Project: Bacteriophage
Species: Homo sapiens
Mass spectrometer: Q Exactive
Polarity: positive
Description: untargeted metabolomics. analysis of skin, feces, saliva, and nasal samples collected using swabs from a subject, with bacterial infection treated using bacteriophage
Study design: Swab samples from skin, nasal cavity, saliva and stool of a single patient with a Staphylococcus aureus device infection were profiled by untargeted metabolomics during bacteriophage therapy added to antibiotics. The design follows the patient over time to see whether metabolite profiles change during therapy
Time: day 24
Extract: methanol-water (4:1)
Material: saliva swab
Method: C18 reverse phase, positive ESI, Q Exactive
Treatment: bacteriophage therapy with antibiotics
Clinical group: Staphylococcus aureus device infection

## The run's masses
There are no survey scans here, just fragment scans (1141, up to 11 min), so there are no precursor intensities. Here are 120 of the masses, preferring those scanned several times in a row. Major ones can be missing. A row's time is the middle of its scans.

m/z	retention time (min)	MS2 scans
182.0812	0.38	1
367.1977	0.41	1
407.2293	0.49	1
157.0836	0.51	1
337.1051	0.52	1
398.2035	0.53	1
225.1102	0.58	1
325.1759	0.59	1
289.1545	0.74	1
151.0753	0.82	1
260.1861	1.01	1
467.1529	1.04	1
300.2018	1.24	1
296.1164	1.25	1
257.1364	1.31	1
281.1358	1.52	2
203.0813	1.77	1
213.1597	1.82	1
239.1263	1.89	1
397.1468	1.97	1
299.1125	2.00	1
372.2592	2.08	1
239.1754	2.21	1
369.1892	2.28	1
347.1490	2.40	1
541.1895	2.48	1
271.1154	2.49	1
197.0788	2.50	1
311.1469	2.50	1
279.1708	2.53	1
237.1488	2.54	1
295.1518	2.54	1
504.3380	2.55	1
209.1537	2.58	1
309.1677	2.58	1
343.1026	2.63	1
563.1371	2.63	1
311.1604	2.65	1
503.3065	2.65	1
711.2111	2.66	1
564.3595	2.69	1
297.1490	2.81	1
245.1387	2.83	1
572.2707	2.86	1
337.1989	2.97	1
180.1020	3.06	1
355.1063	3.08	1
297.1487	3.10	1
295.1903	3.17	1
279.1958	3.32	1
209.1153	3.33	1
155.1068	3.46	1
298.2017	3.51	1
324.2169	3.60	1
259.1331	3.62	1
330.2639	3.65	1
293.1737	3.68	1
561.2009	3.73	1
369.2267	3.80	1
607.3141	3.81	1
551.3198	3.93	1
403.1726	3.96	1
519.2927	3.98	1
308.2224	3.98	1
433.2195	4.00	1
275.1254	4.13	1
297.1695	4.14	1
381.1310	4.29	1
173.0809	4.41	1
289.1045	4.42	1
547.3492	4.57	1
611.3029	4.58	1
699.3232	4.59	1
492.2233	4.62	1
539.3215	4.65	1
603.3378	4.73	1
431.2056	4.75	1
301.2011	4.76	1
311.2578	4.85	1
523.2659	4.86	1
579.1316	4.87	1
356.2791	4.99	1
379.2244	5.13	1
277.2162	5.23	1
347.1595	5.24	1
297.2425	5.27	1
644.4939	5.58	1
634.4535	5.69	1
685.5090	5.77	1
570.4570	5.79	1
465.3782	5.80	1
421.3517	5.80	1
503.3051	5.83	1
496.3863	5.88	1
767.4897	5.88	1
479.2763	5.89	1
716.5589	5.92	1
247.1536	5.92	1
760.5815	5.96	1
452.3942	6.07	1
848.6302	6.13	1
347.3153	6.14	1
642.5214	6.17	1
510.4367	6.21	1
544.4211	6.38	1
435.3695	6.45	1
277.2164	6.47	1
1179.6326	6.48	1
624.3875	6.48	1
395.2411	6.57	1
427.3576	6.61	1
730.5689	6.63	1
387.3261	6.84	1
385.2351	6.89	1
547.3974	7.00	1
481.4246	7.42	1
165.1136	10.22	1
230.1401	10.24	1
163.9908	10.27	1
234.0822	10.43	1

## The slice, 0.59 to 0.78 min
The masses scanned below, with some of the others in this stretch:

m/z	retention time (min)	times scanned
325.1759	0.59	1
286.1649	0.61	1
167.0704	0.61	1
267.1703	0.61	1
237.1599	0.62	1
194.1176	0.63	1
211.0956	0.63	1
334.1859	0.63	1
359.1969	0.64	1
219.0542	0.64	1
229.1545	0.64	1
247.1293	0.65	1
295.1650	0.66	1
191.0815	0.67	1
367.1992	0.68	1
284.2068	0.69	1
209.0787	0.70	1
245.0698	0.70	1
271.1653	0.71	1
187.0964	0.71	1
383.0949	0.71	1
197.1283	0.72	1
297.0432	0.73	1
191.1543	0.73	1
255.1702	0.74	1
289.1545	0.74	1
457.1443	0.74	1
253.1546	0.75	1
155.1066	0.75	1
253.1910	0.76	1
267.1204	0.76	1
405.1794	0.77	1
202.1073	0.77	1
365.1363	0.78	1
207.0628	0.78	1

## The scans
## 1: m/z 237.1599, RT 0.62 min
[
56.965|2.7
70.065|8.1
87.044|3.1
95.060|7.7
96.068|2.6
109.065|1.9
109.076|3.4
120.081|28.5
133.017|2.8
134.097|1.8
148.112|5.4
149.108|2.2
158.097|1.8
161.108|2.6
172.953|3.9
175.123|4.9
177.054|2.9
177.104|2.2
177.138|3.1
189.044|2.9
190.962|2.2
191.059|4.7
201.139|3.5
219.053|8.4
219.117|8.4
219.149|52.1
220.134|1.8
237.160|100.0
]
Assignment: Likely formula C13H20N2O2 ([M+H]+, ion C13H21N2O2+). Confidence 0.74.
Peak assignments:
m/z 237.160 C13H21N2O2+ (precursor)
m/z 219.149 C13H19N2O+ loss of H2O
m/z 201.139 C13H17N2+ loss of 2 H2O
m/z 177.138 C11H17N2+ loss of C2H4O2
m/z 175.123 C11H15N2+ loss of C2H6O2
m/z 161.108 C10H13N2+ loss of C3H8O2
m/z 149.108 C9H13N2+ loss of C4H8O2
m/z 148.112 C10H14N+ loss of C3H7NO2
m/z 120.081 C8H10N+ loss of C5H11NO2
m/z 109.076 C6H9N2+ loss of C7H12O2
m/z 95.060 C5H7N2+ loss of C8H14O2
m/z 87.044 C4H7O2+ loss of C9H14N2
m/z 70.065 C4H8N+ loss of C9H13NO2

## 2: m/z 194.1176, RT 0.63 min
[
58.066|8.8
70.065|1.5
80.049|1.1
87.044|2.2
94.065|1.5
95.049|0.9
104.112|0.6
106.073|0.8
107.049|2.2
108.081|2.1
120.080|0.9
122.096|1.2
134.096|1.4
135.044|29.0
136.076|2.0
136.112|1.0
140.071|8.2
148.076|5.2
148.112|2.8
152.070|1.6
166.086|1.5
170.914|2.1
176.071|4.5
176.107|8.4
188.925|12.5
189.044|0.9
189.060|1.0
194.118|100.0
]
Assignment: Composition C11H16NO2+; not identified further. Confidence 0.98.
Peak assignments:
m/z 194.118 C11H16NO2+ (precursor)
m/z 176.107 C11H14NO+ loss of H2O
m/z 166.086 C9H12NO2+ loss of C2H4
m/z 152.070 C8H10NO2+ loss of C3H6
m/z 148.112 C10H14N+ loss of CH2O2
m/z 148.076 C9H10NO+ loss of C2H6O
m/z 140.071 C7H10NO2+ loss of C4H6
m/z 136.076 C8H10NO+ loss of C3H6O
m/z 135.044 C8H7O2+ loss of C3H9N
m/z 134.096 C9H12N+ loss of C2H4O2
m/z 122.096 C8H12N+ loss of C3H4O2
m/z 108.081 C7H10N+ loss of C4H6O2
m/z 107.049 C7H7O+ loss of C4H9NO
m/z 94.065 C6H8N+ loss of C5H8O2
m/z 87.044 C4H7O2+ loss of C7H9N
m/z 70.065 C4H8N+ loss of C7H8O2
m/z 58.066 C3H8N+ loss of C8H8O2

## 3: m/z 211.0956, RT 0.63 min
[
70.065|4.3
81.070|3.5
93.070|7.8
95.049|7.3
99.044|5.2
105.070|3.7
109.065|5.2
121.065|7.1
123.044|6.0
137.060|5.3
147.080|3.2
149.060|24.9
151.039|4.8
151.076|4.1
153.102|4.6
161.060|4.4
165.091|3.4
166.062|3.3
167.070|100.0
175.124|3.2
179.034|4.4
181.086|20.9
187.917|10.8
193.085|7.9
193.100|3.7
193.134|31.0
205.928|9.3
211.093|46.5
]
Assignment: Ion formula probably C11H15O4+. This ion alone may not settle the call. Confidence 0.80.
Peak assignments:
m/z 193.085 C11H13O3+ loss of H2O
m/z 181.086 C10H13O3+ loss of CH2O
m/z 167.070 C9H11O3+ loss of C2H4O
m/z 161.060 C10H9O2+
m/z 151.076 C9H11O2+ loss of C2H4O2
m/z 151.039 C8H7O3+ loss of C3H8O
m/z 149.060 C9H9O2+ loss of C2H6O2
m/z 137.060 C8H9O2+ loss of C3H6O2
m/z 123.044 C7H7O2+ loss of C4H8O2
m/z 121.065 C8H9O+ loss of C3H6O3
m/z 109.065 C7H9O+ loss of C4H6O3
m/z 99.044 C5H7O2+ loss of C6H8O2
m/z 95.049 C6H7O+ loss of C5H8O3
m/z 93.070 C7H9+ loss of C4H6O4

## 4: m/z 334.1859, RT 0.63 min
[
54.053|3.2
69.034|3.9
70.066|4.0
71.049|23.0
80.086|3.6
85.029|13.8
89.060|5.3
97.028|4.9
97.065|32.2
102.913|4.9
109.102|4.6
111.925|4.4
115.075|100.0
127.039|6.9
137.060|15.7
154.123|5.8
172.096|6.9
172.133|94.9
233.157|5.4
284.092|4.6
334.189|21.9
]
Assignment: Ion formula probably C15H28NO7+. Confidence 0.65.
Peak assignments:
m/z 334.189 C15H28NO7+ (precursor)
m/z 172.133 C9H18NO2+ loss of C6H10O5
m/z 172.096 C8H14NO3+ loss of C7H14O4
m/z 154.123 C9H16NO+ loss of C6H12O6
m/z 137.060 C8H9O2+
m/z 127.039 C6H7O3+
m/z 115.075 C6H11O2+
m/z 109.102 C8H13+
m/z 97.065 C6H9O+
m/z 97.028 C5H5O2+
m/z 89.060 C4H9O2+
m/z 85.029 C4H5O2+
m/z 71.049 C4H7O+
m/z 70.066 C4H8N+

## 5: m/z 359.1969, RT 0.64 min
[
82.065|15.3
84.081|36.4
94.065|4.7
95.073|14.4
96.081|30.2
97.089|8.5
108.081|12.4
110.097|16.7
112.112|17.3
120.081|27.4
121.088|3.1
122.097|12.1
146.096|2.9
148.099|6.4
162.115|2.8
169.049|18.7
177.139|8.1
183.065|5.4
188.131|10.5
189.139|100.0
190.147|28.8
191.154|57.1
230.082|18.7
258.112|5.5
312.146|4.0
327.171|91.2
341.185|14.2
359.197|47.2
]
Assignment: Likely formula C20H26N2O4 ([M+H]+, ion C20H27N2O4+). Confidence 0.70.
Peak assignments:
m/z 359.197 C20H27N2O4+ (precursor)
m/z 341.185 C20H25N2O3+ loss of H2O
m/z 327.171 C19H23N2O3+ loss of CH4O
m/z 258.112 C15H16NO3+ loss of C5H11NO
m/z 230.082 C13H12NO3+ loss of C7H15NO
m/z 191.154 C12H19N2+ loss of C8H8O4
m/z 190.147 C12H18N2+•
m/z 189.139 C12H17N2+ loss of C8H10O4
m/z 188.131 C12H16N2+•
m/z 183.065 C9H11O4+ loss of C11H16N2
m/z 177.139 C11H17N2+ loss of C9H10O4
m/z 169.049 C8H9O4+ loss of C12H18N2
m/z 122.097 C8H12N+
m/z 120.081 C8H10N+
m/z 112.112 C7H14N+
m/z 110.097 C7H12N+
m/z 108.081 C7H10N+
m/z 96.081 C6H10N+
m/z 94.065 C6H8N+
m/z 84.081 C5H10N+
m/z 82.065 C5H8N+

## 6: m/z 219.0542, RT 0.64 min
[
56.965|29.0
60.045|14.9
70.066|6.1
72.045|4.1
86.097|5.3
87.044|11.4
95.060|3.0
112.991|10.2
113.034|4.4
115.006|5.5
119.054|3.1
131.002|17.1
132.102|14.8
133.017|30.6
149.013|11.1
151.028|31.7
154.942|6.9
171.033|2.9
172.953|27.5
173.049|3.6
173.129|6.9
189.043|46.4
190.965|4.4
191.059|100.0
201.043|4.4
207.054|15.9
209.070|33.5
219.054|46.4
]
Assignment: Probably not a sample metabolite as such: calcium adduct ion, CaC7H15O5+. Confidence 0.96.

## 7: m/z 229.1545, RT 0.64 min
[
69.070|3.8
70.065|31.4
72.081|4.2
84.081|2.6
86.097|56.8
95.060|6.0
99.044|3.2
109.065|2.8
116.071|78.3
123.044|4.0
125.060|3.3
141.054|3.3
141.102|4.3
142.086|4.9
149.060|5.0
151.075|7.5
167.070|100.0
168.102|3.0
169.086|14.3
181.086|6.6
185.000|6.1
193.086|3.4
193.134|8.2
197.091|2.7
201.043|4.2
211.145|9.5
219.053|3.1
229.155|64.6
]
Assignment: Likely formula C11H20N2O3 ([M+H]+, ion C11H21N2O3+). Confidence 0.94.
Peak assignments:
m/z 229.155 C11H21N2O3+ (precursor)
m/z 211.145 C11H19N2O2+ loss of H2O
m/z 193.134 C11H17N2O+ loss of 2 H2O
m/z 169.086 C9H13O3+ loss of C2H8N2
m/z 151.075 C9H11O2+
m/z 142.086 C7H12NO2+ loss of C4H9NO
m/z 141.102 C7H13N2O+ loss of C4H8O2
m/z 116.071 C5H10NO2+ loss of C6H11NO
m/z 95.060 C5H7N2+ loss of C6H14O3
m/z 86.097 C5H12N+ loss of C6H9NO3
m/z 72.081 C4H10N+ loss of C7H11NO3
m/z 70.065 C4H8N+ loss of C7H13NO3

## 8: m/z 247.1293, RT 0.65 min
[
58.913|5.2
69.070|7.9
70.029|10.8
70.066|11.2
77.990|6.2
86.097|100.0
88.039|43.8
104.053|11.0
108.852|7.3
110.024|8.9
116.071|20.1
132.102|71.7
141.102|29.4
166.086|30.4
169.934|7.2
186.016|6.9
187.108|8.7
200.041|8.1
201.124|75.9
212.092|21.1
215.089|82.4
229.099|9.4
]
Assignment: Likely formula C10H18N2O5 ([M+H]+, ion C10H19N2O5+). Confidence 0.99. Class: Carboxylic acids and derivatives.
Candidates for C10H18N2O5 [M+H]+, with the chance of each:
Asp-Ile, CCC(C)C(NC(=O)C(N)CC(=O)O)C(=O)O: 16%
aspartylleucine, CC(C)CC(NC(=O)C(N)CC(=O)O)C(=O)O: 10%
something else: 74%
Peak assignments:
m/z 212.092 C10H14NO4+ loss of H2O + NH3
m/z 201.124 C9H17N2O3+ loss of CH2O2
m/z 187.108 C8H15N2O3+ loss of C2H4O2
m/z 166.086 C9H12NO2+
m/z 141.102 C7H13N2O+ loss of C3H6O4
m/z 132.102 C6H14NO2+ loss of C4H5NO3
m/z 116.071 C5H10NO2+ loss of C5H9NO3
m/z 110.024 C5H4NO2+
m/z 88.039 C3H6NO2+ loss of C7H13NO3
m/z 86.097 C5H12N+ loss of C5H7NO5
m/z 70.066 C4H8N+ loss of C6H11NO5
m/z 70.029 C3H4NO+ loss of C7H15NO4
m/z 69.070 C5H9+ loss of C5H10N2O5

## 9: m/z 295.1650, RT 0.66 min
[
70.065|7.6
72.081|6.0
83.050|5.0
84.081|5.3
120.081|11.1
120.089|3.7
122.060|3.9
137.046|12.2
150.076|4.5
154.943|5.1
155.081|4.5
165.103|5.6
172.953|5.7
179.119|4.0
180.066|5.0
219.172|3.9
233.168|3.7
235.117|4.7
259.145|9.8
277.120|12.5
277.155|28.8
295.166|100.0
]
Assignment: Ion formula probably C15H23N2O4+. Confidence 0.73.
Peak assignments:
m/z 295.166 C15H23N2O4+ (precursor)
m/z 277.155 C15H21N2O3+ loss of H2O
m/z 259.145 C15H19N2O2+ loss of 2 H2O
m/z 180.066 C9H10NO3+ loss of C6H13NO
m/z 179.119 C10H15N2O+ loss of C5H8O3
m/z 165.103 C9H13N2O+ loss of C6H10O3
m/z 155.081 C7H11N2O2+ loss of C8H12O2
m/z 150.076 C5H12NO4+ loss of C10H11N
m/z 122.060 C7H8NO+ loss of C8H15NO3
m/z 120.081 C8H10N+ loss of C7H13NO4
m/z 84.081 C5H10N+
m/z 83.050 C5H7O+
m/z 72.081 C4H10N+
m/z 70.065 C4H8N+

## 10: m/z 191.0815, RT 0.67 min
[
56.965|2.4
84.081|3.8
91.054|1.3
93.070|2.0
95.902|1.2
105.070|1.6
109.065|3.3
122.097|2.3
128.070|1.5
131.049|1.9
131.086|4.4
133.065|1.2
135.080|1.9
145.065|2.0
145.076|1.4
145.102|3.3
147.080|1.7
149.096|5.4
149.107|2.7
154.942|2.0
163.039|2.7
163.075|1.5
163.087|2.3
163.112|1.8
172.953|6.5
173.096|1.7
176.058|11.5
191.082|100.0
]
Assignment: Ion formula probably C10H11N2O2+.

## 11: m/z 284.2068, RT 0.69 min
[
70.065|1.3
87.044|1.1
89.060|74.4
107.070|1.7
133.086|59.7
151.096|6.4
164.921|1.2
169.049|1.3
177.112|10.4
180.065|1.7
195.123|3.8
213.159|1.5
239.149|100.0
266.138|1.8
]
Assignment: Tentatively 3,6,9,12,15-Pentaoxaheptadecan-1-ol, CCOCCOCCOCCOCCOCCO (C12H26O6, [M+NH4]+). Confidence 0.55. Class: Organooxygen compounds.
Candidates for C12H26O6 [M+NH4]+, with the chance of each:
3,6,9,12,15-Pentaoxaheptadecan-1-ol, CCOCCOCCOCCOCCOCCO: 55%
something else: 45%
Peak assignments:
m/z 239.149 C10H23O6+ loss of C2H7N
m/z 151.096 C6H15O4+ loss of C6H15NO2
m/z 133.086 C6H13O3+
m/z 89.060 C4H9O2+

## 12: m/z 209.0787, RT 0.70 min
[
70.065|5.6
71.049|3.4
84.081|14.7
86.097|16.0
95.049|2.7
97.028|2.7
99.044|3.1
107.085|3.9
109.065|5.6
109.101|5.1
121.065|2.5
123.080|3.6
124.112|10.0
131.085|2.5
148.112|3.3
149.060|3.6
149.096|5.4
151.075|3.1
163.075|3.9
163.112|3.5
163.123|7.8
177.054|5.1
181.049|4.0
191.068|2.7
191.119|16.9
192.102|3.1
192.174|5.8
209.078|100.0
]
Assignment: Precursor loses H2O to 191.068. Low-mass fragments fit 131.085 C10H11+, 109.101 C8H13+, 109.065 C7H9O+, 107.085 C8H11+, 99.044 C5H7O2+, 97.028 C5H5O2+, 95.049 C6H7O+, 71.049 C4H7O+, 70.065 C4H8N+. Commonly read as 70.065 (proline immonium), though other structures fit.

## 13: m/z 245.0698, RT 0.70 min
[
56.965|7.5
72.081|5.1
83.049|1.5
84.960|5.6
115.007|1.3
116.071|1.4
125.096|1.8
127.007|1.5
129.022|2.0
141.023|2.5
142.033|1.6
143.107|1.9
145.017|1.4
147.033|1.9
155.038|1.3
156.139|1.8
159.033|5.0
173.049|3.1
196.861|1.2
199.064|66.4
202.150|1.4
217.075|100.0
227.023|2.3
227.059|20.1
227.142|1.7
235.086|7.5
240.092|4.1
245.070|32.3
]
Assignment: Likely metal adduct ion. Confidence 0.85.

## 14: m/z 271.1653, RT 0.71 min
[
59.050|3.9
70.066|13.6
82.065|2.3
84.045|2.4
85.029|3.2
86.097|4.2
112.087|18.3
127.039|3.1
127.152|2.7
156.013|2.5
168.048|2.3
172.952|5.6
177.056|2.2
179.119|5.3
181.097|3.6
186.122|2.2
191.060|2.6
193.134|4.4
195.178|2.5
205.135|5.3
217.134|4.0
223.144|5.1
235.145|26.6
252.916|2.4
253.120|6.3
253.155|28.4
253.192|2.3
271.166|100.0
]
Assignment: Ion formula probably C13H23N2O4+. A better scan would help confirm this. Confidence 0.76.
Peak assignments:
m/z 271.166 C13H23N2O4+ (precursor)
m/z 253.155 C13H21N2O3+ loss of H2O
m/z 235.145 C13H19N2O2+ loss of 2 H2O
m/z 223.144 C12H19N2O2+ loss of CH4O2
m/z 217.134 C13H17N2O+ loss of 3 H2O
m/z 193.134 C11H17N2O+ loss of C2H6O3
m/z 181.097 C9H13N2O2+ loss of C4H10O2
m/z 127.039 C6H7O3+ loss of C7H16N2O
m/z 86.097 C5H12N+ loss of C8H11NO4
m/z 85.029 C4H5O2+ loss of C9H18N2O2
m/z 84.045 C4H6NO+ loss of C9H17NO3
m/z 82.065 C5H8N+ loss of C8H15NO4
m/z 70.066 C4H8N+
m/z 59.050 C3H7O+

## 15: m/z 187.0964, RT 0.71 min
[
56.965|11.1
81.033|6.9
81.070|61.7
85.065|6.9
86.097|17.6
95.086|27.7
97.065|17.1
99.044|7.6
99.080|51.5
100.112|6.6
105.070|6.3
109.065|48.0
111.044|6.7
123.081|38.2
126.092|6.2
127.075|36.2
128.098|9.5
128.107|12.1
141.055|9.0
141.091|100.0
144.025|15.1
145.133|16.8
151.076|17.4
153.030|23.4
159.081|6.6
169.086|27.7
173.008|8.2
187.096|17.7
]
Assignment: C9H15O4+ fits the precursor's mass; [M+H]+ of C9H14O4. Structure not assigned.
Peak assignments:
m/z 187.096 C9H15O4+ (precursor)
m/z 169.086 C9H13O3+ loss of H2O
m/z 151.076 C9H11O2+ loss of 2 H2O
m/z 141.091 C8H13O2+ loss of CH2O2
m/z 141.055 C7H9O3+ loss of C2H6O
m/z 127.075 C7H11O2+ loss of C2H4O2
m/z 123.081 C8H11O+ loss of CH2O2 + H2O
m/z 111.044 C6H7O2+ loss of C3H8O2
m/z 109.065 C7H9O+ loss of C2H6O3
m/z 105.070 C8H9+
m/z 99.080 C6H11O+ loss of C3H4O3
m/z 99.044 C5H7O2+ loss of C4H8O2
m/z 97.065 C6H9O+ loss of C3H6O3
m/z 95.086 C7H11+ loss of C2H4O4
m/z 85.065 C5H9O+ loss of C4H6O3
m/z 81.070 C6H9+ loss of C3H6O4
m/z 81.033 C5H5O+ loss of C4H10O3

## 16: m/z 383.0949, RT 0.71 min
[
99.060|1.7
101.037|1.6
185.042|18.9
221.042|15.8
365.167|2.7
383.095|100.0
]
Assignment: Likely formula C15H20O10 ([M+Na]+, ion C15H20NaO10+). Confidence 0.70.
Candidates for C15H20O10 [M+Na]+, with the chance of each:
Glucosyringic acid, COc1cc(C(=O)O)cc(OC)c1OC1OC(CO)C(O)C(O)C1O: 9%
Benzoic acid + 1O, 2MeO, O-Hex, COc1cc(C(=O)OC2OC(CO)C(O)C(O)C2O)cc(OC)c1O: 8%
COc1cc(C(=O)OC2OC(CO)C(O)C(O)C2O)cc(O)c1OC: 8%
COc1cc(C(=O)O)c(OC)cc1OC1OC(CO)C(O)C(O)C1O (in silico): 3%
something else: 72%
Peak assignments:
m/z 383.095 C15H20NaO10+ (precursor)
m/z 221.042 C9H10NaO5+ loss of C6H10O5
m/z 185.042 C6H10NaO5+ loss of C9H10O5

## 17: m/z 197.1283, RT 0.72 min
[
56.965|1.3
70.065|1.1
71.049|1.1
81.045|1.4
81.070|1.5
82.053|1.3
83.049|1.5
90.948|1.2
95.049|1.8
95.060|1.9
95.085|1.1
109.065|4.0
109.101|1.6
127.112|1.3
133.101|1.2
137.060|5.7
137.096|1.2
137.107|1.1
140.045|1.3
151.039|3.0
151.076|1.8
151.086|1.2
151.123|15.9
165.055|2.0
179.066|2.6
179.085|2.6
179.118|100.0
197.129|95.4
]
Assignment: Likely formula C10H16N2O2 ([M+H]+, ion C10H17N2O2+). Confidence 0.96.
Candidates for C10H16N2O2 [M+H]+, with the chance of each:
7-(1H-imidazol-5-yl)heptanoic acid, O=C(O)CCCCCCc1cnc[nH]1: 34%
7-(1H-imidazol-2-yl)heptanoic acid, O=C(O)CCCCCCc1ncc[nH]1: 4%
something else: 62%
Peak assignments:
m/z 197.129 C10H17N2O2+ (precursor)
m/z 179.118 C10H15N2O+ loss of H2O
m/z 151.123 C9H15N2+ loss of CH2O2
m/z 137.060 C8H9O2+ loss of C2H8N2

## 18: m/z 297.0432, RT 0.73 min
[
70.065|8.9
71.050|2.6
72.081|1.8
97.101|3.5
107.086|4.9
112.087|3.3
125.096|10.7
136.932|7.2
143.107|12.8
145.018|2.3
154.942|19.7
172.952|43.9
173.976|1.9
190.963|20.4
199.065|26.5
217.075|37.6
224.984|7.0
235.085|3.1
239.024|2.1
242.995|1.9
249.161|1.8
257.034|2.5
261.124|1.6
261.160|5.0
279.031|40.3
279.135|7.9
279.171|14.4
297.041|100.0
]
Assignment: Low-mass fragments fit 107.086 C8H11+, 71.050 C4H7O+, 70.065 C4H8N+. Commonly read as 70.065 (proline immonium), though other structures fit.

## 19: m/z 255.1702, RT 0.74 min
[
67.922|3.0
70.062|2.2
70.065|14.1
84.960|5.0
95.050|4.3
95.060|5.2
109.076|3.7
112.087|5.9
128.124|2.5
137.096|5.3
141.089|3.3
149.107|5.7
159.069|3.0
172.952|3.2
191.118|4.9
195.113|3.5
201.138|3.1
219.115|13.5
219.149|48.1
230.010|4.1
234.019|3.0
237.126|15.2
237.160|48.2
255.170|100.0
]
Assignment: Ion formula probably C13H23N2O3+. This ion alone may not settle the call. Confidence 0.87.
Peak assignments:
m/z 255.170 C13H23N2O3+ (precursor)
m/z 237.160 C13H21N2O2+ loss of H2O
m/z 219.149 C13H19N2O+ loss of 2 H2O
m/z 195.113 C10H15N2O2+ loss of C3H8O
m/z 191.118 C11H15N2O+
m/z 149.107 C9H13N2+ loss of C4H10O3
m/z 137.096 C9H13O+ loss of C4H10N2O2
m/z 109.076 C6H9N2+ loss of C7H14O3
m/z 95.060 C5H7N2+ loss of C8H16O3
m/z 95.050 C6H7O+ loss of C7H16N2O2
m/z 70.065 C4H8N+ loss of C9H15NO3

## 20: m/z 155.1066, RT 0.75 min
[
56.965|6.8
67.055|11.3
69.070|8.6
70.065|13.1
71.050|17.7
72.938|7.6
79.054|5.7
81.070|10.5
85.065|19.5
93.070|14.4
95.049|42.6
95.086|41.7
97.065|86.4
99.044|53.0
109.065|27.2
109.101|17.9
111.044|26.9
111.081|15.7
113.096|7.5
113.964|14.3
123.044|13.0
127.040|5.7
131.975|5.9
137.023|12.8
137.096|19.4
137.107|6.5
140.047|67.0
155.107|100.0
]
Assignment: Precursor loses H2O to 137.096, C2H6O to 109.065, C4H8 to 99.044, C2H4O2 to 95.086. Low-mass fragments fit 137.096 C9H13O+, 113.096 C7H13O+, 111.081 C7H11O+, 111.044 C6H7O2+, 109.101 C8H13+, 109.065 C7H9O+, 99.044 C5H7O2+, 97.065 C6H9O+, 95.086 C7H11+, 95.049 C6H7O+, 93.070 C7H9+, 85.065 C5H9O+, 81.070 C6H9+, 79.054 C6H7+, 71.050 C4H7O+, 69.070 C5H9+, 67.055 C5H7+.

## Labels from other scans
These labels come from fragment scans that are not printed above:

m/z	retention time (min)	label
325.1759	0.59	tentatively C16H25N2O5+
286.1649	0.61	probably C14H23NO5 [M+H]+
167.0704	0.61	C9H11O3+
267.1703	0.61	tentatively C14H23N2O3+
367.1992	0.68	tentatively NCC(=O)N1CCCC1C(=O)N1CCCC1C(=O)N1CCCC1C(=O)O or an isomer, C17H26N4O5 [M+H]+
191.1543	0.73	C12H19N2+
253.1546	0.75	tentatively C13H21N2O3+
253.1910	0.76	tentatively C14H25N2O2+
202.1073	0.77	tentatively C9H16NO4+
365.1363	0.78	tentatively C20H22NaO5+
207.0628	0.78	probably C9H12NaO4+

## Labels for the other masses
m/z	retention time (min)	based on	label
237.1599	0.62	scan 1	probably C13H20N2O2 [M+H]+
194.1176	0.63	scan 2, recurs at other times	C11H16NO2+ (perhaps background, or a peak's tail)
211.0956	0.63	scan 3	tentatively C11H15O4+
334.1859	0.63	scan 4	tentatively C15H28NO7+
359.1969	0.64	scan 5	probably C20H26N2O4 [M+H]+
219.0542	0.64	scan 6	probably a calcium adduct ion
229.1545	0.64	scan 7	probably C11H20N2O3 [M+H]+
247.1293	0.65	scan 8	probably C10H18N2O5 [M+H]+
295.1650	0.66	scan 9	tentatively C15H23N2O4+
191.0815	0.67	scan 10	tentatively C10H11N2O2+
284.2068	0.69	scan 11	tentatively 3,6,9,12,15-Pentaoxaheptadecan-1-ol, C12H26O6 [M+NH4]+, usually a lab contaminant
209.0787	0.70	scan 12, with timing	probably [M+Na]+ of the molecule that gives 187.0964 (C9H14O4)
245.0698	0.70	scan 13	probably a metal adduct ion
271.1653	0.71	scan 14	tentatively C13H23N2O4+
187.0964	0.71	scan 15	probably C9H14O4 [M+H]+
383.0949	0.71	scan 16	probably C15H20O10 [M+Na]+
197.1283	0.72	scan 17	probably C10H16N2O2 [M+H]+
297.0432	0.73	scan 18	unknown
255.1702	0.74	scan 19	tentatively C13H23N2O3+
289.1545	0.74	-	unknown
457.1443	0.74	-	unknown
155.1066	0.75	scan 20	unknown
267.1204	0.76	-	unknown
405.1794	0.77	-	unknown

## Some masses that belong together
- At 0.71 min, 2 masses probably come from one molecule, C9H14O4: 187.0964 [M+H]+ and 209.0787 [M+Na]+.